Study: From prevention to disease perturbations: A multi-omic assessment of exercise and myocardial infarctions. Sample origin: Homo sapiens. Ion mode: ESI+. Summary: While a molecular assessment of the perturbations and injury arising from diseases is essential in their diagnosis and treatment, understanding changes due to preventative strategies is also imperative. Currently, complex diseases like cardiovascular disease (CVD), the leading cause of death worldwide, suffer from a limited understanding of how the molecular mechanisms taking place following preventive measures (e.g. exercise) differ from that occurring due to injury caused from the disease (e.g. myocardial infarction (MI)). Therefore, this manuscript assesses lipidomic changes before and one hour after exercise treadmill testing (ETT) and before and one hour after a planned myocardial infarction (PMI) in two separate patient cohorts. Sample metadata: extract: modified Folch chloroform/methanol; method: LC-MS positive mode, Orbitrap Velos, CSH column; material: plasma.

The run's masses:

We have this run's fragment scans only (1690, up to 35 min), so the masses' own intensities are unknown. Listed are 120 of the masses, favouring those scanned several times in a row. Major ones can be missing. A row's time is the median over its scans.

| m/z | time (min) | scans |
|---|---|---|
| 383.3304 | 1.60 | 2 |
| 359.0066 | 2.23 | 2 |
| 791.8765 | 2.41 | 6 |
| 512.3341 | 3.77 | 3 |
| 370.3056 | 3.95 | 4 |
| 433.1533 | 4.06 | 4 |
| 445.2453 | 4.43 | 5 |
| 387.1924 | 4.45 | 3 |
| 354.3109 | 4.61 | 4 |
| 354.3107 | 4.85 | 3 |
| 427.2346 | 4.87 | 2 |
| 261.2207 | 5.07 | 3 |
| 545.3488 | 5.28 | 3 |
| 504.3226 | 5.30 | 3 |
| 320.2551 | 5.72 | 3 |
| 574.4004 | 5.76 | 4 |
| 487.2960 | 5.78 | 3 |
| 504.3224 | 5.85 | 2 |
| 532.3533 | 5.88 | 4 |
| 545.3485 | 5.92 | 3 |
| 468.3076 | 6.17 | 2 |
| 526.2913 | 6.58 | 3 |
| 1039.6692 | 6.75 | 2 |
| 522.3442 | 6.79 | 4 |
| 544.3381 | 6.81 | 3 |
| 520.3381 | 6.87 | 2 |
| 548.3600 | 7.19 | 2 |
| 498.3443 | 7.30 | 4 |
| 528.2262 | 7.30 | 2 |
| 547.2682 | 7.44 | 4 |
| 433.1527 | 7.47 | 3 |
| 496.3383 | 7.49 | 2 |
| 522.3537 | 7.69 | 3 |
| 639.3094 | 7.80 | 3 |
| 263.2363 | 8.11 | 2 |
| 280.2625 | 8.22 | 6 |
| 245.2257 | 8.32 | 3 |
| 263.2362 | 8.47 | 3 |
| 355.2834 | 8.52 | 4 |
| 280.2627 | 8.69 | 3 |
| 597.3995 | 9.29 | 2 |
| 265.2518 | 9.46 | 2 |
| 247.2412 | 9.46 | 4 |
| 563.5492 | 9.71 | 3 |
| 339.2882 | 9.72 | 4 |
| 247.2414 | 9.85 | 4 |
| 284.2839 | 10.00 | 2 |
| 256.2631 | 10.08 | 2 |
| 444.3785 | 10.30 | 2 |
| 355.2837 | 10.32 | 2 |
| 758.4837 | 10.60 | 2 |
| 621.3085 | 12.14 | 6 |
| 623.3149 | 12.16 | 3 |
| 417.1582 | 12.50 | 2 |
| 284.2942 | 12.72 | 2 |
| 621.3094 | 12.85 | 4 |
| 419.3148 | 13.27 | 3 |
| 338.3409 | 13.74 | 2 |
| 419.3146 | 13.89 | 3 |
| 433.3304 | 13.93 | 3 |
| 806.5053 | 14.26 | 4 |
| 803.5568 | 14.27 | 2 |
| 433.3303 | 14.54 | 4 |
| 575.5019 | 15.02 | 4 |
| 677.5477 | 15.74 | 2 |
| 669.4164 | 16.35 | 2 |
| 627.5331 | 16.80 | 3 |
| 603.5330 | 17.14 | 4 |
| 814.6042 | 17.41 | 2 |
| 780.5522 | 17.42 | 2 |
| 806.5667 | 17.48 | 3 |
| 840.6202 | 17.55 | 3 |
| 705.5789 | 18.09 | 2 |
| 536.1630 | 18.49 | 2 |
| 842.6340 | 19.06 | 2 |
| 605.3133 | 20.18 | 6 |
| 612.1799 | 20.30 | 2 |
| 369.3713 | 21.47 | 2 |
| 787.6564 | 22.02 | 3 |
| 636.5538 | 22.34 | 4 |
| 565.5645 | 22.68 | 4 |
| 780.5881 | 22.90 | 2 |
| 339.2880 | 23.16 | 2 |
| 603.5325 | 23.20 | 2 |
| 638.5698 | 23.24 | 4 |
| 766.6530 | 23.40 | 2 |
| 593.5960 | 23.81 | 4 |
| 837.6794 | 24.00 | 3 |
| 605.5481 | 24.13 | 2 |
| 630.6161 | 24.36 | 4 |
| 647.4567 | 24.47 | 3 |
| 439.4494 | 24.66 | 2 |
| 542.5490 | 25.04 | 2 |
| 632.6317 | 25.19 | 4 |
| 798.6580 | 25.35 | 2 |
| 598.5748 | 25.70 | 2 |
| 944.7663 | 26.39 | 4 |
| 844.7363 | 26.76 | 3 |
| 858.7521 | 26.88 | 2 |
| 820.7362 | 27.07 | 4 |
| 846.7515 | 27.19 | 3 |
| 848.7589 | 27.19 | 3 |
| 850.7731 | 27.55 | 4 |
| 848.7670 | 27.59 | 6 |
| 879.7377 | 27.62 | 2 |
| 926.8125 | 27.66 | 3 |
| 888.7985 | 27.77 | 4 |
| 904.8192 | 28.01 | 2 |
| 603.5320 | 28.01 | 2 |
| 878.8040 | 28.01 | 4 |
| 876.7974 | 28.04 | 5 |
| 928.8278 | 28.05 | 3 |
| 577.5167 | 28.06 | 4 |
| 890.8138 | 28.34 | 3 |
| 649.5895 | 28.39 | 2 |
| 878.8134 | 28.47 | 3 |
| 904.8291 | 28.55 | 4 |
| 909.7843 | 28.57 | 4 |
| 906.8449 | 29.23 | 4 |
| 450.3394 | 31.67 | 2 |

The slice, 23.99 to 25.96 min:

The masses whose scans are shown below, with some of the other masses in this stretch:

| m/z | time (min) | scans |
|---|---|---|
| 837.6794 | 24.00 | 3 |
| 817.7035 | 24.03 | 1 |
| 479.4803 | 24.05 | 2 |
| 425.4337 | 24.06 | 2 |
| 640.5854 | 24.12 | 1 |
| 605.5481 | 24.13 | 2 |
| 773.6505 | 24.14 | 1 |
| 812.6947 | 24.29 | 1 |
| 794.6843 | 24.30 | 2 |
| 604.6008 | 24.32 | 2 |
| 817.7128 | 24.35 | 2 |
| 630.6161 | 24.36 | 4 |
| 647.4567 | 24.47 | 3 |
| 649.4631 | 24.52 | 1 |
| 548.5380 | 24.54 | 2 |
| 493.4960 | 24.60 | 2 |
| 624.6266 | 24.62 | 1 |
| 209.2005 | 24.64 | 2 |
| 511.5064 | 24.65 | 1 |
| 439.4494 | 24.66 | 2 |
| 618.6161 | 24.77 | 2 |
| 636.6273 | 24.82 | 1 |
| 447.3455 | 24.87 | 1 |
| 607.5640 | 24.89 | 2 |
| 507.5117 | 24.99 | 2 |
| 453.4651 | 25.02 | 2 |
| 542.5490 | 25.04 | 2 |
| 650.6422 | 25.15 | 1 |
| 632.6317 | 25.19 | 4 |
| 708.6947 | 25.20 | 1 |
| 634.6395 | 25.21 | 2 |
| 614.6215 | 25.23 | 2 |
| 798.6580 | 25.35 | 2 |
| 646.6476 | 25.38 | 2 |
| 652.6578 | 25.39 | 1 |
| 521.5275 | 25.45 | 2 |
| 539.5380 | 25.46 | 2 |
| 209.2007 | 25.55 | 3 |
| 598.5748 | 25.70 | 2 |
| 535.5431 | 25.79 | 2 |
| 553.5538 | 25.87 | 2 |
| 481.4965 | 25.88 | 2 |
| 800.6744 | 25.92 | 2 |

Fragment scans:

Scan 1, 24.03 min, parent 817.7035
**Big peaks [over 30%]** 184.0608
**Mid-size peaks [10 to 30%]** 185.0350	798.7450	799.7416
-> Ion formula probably C47H96N2O6P+. What was isolated is the M+2 isotope of that ion.

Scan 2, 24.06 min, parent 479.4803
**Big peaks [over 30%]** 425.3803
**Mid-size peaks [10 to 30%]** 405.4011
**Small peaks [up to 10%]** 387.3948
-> Ion formula probably C32H63O2+. Another ion of the same compound would help confirm this. Some main peaks are unassigned, so the spectrum may be mixed.

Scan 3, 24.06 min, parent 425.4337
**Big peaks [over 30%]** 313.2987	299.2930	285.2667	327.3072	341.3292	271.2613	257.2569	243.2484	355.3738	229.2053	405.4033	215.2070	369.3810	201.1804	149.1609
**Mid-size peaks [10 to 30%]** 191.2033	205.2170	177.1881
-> Ion formula probably C28H57O2+. Some main peaks are unassigned, so the spectrum may be mixed.

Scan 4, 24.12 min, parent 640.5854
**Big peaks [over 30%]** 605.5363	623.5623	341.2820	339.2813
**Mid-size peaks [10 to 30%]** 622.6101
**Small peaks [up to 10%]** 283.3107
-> Ion formula probably C39H78NO5+.

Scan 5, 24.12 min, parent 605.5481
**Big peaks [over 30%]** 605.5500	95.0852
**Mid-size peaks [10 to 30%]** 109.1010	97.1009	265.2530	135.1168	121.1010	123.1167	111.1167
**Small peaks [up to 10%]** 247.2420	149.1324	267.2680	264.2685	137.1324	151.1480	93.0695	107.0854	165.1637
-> Ion C39H73O4+, likely [M+H-H2O]+ of C39H74O5; structure open. Confidence 0.95.
Assigned peaks: 605.5500 C39H73O4+ (precursor) | 267.2680 C18H35O+ | 265.2530 C18H33O+ | 247.2420 C18H31+ | 165.1637 C12H21+ | 151.1480 C11H19+ | 149.1324 C11H17+ | 137.1324 C10H17+ | 135.1168 C10H15+ | 123.1167 C9H15+ | 121.1010 C9H13+ | 111.1167 C8H15+ | 109.1010 C8H13+ | 107.0854 C8H11+ | 97.1009 C7H13+ | 95.0852 C7H11+ | 93.0695 C7H9+

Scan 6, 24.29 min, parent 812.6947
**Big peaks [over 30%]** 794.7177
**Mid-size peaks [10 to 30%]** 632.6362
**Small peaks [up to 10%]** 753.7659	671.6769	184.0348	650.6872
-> Ion formula probably C48H94NO8+. Some main peaks are unassigned, so the spectrum may be mixed.

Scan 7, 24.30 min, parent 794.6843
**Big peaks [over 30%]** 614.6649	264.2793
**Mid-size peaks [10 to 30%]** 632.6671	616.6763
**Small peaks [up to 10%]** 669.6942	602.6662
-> Composition C48H92NO7+; not identified further. This scan alone may not settle the call.

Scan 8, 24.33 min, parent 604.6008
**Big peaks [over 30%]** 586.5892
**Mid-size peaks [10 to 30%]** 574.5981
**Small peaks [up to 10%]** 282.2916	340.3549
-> Ion formula probably C40H78NO2+. Confidence 0.76.
Assigned peaks: 586.5892 C40H76NO+ (H2O lost)

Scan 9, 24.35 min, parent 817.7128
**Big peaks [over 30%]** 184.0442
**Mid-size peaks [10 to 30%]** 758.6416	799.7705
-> Ion C47H98N2O6P+, likely [M+H]+ of C47H97N2O6P; structure open. Confidence 0.83. Likely class: Sphingolipids. This scan alone may not settle the call.
Assigned peaks: 758.6416 C44H89NO6P+ (C3H9N lost)

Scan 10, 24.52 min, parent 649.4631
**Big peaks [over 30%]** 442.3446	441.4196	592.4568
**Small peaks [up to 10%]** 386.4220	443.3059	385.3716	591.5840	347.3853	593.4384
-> Composition C42H64O3P+; not identified further. What was isolated is the M+2 isotope of that ion.

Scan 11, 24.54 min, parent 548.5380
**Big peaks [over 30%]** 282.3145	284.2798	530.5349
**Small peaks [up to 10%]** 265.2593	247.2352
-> Ion formula probably C36H70NO2+.

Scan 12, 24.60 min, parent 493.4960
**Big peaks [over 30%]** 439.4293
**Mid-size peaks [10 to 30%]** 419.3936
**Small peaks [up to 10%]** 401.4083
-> Ion formula probably C33H65O2+. This scan alone may not settle the call. Some main peaks are unassigned, so the spectrum may be mixed.

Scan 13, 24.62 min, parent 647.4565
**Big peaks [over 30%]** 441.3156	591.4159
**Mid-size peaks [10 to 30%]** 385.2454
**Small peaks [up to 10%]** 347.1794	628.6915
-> Composition C42H64O3P+; not identified further. This scan alone may not settle the call.

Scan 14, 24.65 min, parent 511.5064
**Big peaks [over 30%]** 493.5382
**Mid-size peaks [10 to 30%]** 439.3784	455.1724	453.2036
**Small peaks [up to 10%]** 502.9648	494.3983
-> Ion formula probably C33H67O3+. This scan alone may not settle the call.

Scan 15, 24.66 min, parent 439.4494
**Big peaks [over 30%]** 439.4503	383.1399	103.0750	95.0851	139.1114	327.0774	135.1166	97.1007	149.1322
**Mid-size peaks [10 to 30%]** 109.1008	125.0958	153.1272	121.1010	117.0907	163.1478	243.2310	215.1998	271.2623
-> Ion C29H59O2+, likely [M+H]+ of C29H58O2; structure open. Confidence 0.95.
Possible structures for C29H58O2 [M+H]+ (probability): Methyl octacosanoate, CCCCCCCCCCCCCCCCCCCCCCCCCCCC(=O)OC (0.24) | ethyl heptacosanoate, CCCCCCCCCCCCCCCCCCCCCCCCCCC(=O)OCC (0.04) | pentyl tetracosanoate, CCCCCCCCCCCCCCCCCCCCCCCC(=O)OCCCCC (0.04) | none of these (0.68)
Assigned peaks: 439.4503 C29H59O2+ (precursor) | 271.2623 C17H35O2+ | 243.2310 C15H31O2+ | 215.1998 C13H27O2+ | 163.1478 C12H19+ | 153.1272 C10H17O+ | 149.1322 C11H17+ | 139.1114 C9H15O+ | 135.1166 C10H15+ | 125.0958 C8H13O+ | 121.1010 C9H13+ | 117.0907 C6H13O2+ | 109.1008 C8H13+ | 103.0750 C5H11O2+ | 97.1007 C7H13+ | 95.0851 C7H11+

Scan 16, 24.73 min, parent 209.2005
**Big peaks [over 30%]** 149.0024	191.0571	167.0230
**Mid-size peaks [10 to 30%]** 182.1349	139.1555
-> Composition C13H25N2+; not identified further. This scan alone may not settle the call. Some main peaks are unassigned, so the spectrum may be mixed.

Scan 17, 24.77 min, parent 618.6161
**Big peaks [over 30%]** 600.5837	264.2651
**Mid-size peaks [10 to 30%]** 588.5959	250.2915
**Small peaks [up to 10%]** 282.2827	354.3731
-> Composition C41H80NO2+; not identified further. This scan alone may not settle the call. Some main peaks are unassigned, so the spectrum may be mixed.

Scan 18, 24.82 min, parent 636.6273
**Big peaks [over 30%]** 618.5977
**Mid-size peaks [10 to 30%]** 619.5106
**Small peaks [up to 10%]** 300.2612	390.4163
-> Ion formula probably C41H82NO3+. This scan alone may not settle the call.

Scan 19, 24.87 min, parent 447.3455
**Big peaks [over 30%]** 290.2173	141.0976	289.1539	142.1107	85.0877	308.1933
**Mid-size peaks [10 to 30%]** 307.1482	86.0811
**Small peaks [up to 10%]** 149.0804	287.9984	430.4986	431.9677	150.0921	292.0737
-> Ion formula probably C28H47O4+. This scan alone may not settle the call. Some main peaks are unassigned, so the spectrum may be mixed.

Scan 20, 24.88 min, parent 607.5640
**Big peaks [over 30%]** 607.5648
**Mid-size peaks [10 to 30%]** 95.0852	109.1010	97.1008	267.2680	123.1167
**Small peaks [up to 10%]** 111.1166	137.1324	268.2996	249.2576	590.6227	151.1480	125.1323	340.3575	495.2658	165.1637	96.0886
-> Composition C39H75O4+; not identified further. Confidence 1.00. Likely class: Glycerolipids.
Assigned peaks: 607.5648 C39H75O4+ (precursor) | 267.2680 C18H35O+ | 249.2576 C18H33+ | 165.1637 C12H21+ | 151.1480 C11H19+ | 137.1324 C10H17+ | 125.1323 C9H17+ | 123.1167 C9H15+ | 111.1166 C8H15+ | 109.1010 C8H13+ | 97.1008 C7H13+ | 95.0852 C7H11+

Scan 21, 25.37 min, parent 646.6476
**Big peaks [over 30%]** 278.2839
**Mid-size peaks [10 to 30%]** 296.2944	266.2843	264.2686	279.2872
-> Composition C43H84NO2+; not identified further. Confidence 0.99. Likely class: Sphingolipids.
Assigned peaks: 296.2944 C19H38NO+ | 278.2839 C19H36N+ | 266.2843 C18H36N+ | 264.2686 C18H34N+

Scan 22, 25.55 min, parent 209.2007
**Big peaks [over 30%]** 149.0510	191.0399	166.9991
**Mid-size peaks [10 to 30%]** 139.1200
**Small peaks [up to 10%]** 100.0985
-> Composition C13H25N2+; not identified further. This scan alone may not settle the call. Some main peaks are unassigned, so the spectrum may be mixed.

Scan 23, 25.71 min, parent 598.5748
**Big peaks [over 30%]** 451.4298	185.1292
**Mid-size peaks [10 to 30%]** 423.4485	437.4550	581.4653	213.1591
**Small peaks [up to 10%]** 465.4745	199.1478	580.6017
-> Ion formula probably C37H76NO4+. This scan alone may not settle the call. Some main peaks are unassigned, so the spectrum may be mixed.

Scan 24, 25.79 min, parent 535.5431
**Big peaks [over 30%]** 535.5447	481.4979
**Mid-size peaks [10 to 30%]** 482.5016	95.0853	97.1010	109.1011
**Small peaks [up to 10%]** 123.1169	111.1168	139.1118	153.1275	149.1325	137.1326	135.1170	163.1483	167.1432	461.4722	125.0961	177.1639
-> Ion formula probably C36H71O2+. This scan alone may not settle the call. Confidence 0.84.
Possible structures for C36H70O2 [M+H]+ (probability): octadecyl octadec-10-enoate, CCCCCCCC=CCCCCCCCCC(=O)OCCCCCCCCCCCCCCCCCC (0.04) | tetradecyl (Z)-docos-13-enoate, CCCCCCCCC=CCCCCCCCCCCCC(=O)OCCCCCCCCCCCCCC (0.03) | [(Z)-docos-13-enyl] tetradecanoate, CCCCCCCCC=CCCCCCCCCCCCCOC(=O)CCCCCCCCCCCCC (0.03) | none of these (0.90)
Assigned peaks: 535.5447 C36H71O2+ (precursor) | 481.4979 C32H65O2+ (C4H6 lost) | 461.4722 C32H61O+ (C4H10O lost) | 177.1639 C13H21+ | 167.1432 C11H19O+ | 163.1483 C12H19+ | 153.1275 C10H17O+ | 149.1325 C11H17+ | 139.1118 C9H15O+ | 137.1326 C10H17+ | 135.1170 C10H15+ | 125.0961 C8H13O+ | 123.1169 C9H15+ | 111.1168 C8H15+ | 109.1011 C8H13+ | 97.1010 C7H13+ | 95.0853 C7H11+

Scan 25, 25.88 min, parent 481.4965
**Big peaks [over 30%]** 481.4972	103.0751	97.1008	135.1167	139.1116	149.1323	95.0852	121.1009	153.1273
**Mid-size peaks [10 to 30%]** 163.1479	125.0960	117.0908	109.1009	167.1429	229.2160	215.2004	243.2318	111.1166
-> Tentatively Methyl hentriacontanoate, CCCCCCCCCCCCCCCCCCCCCCCCCCCCCCC(=O)OC or a related isomer (C32H64O2, [M+H]+). Confidence 0.51. Likely class: Fatty Acyls.
Possible structures for C32H64O2 [M+H]+ (probability): Methyl hentriacontanoate, CCCCCCCCCCCCCCCCCCCCCCCCCCCCCCC(=O)OC (0.21) | ethyl triacontanoate, CCCCCCCCCCCCCCCCCCCCCCCCCCCCCC(=O)OCC (0.05) | hexyl hexacosanoate, CCCCCCCCCCCCCCCCCCCCCCCCCC(=O)OCCCCCC (0.04) | none of these (0.70)
Assigned peaks: 481.4972 C32H65O2+ (precursor) | 243.2318 C15H31O2+ | 229.2160 C14H29O2+ | 215.2004 C13H27O2+ | 167.1429 C11H19O+ | 163.1479 C12H19+ | 153.1273 C10H17O+ | 149.1323 C11H17+ | 139.1116 C9H15O+ | 135.1167 C10H15+ | 125.0960 C8H13O+ | 121.1009 C9H13+ | 117.0908 C6H13O2+ | 111.1166 C8H15+ | 109.1009 C8H13+ | 103.0751 C5H11O2+ | 97.1008 C7H13+ | 95.0852 C7H11+

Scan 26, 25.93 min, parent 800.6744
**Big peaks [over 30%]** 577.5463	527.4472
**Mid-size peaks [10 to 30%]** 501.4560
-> Ion formula probably C50H90NO6+. This scan alone may not settle the call.

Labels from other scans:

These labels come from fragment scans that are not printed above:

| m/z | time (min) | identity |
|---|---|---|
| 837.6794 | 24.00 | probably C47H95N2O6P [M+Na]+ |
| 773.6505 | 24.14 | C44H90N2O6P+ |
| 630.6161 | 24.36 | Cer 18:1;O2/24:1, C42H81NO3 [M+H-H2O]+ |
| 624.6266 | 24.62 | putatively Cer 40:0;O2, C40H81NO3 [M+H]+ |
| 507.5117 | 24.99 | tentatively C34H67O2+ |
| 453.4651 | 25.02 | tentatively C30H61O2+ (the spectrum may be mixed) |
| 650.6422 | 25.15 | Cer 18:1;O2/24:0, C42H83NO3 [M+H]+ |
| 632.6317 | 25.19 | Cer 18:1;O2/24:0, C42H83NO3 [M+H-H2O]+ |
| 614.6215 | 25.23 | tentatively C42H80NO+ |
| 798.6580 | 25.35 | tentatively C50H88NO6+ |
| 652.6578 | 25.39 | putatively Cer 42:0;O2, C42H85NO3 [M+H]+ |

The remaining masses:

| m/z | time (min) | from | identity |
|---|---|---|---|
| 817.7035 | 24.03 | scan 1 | perhaps an isotope peak of C47H96N2O6P+ |
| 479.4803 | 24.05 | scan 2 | tentatively C32H63O2+ (the spectrum may be mixed) |
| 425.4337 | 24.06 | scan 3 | tentatively C28H57O2+ (the spectrum may be mixed) |
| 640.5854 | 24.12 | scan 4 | tentatively C39H78NO5+ |
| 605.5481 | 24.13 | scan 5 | probably C39H74O5 [M+H-H2O]+ |
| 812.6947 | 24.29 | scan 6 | tentatively C48H94NO8+ (the spectrum may be mixed) |
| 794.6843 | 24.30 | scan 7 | probably C48H92NO7+ |
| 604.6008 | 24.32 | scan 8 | tentatively C40H78NO2+ |
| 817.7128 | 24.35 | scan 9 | probably C47H97N2O6P [M+H]+ |
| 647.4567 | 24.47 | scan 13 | probably C42H64O3P+ |
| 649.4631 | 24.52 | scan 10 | perhaps an isotope peak of C42H64O3P+ |
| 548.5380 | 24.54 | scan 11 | tentatively C36H70NO2+ |
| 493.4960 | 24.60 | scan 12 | tentatively C33H65O2+ (the spectrum may be mixed) |
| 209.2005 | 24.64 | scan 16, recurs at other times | probably C13H25N2+ (the spectrum may be mixed) (perhaps background, or a peak's tail) |
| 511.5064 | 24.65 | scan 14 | tentatively C33H67O3+ |
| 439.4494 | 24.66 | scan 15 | probably C29H58O2 [M+H]+ |
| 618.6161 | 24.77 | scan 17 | probably C41H80NO2+ (the spectrum may be mixed) |
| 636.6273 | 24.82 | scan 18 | tentatively C41H82NO3+ |
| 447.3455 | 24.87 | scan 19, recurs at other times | tentatively C28H47O4+ (the spectrum may be mixed) (perhaps background, or a peak's tail) |
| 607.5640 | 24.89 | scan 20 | C39H75O4+ |
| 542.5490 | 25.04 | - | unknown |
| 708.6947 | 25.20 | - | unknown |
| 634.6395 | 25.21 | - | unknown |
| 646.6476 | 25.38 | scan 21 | C43H84NO2+ |
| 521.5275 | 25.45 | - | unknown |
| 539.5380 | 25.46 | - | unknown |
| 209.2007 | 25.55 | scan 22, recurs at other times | probably C13H25N2+ (the spectrum may be mixed) (perhaps background, or a peak's tail) |
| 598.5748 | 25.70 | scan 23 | tentatively C37H76NO4+ (the spectrum may be mixed) |
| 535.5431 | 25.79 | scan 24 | tentatively C36H71O2+ |
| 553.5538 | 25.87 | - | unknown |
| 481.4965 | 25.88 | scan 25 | tentatively Methyl hentriacontanoate or an isomer, C32H64O2 [M+H]+ |
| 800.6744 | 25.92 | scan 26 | tentatively C50H90NO6+ |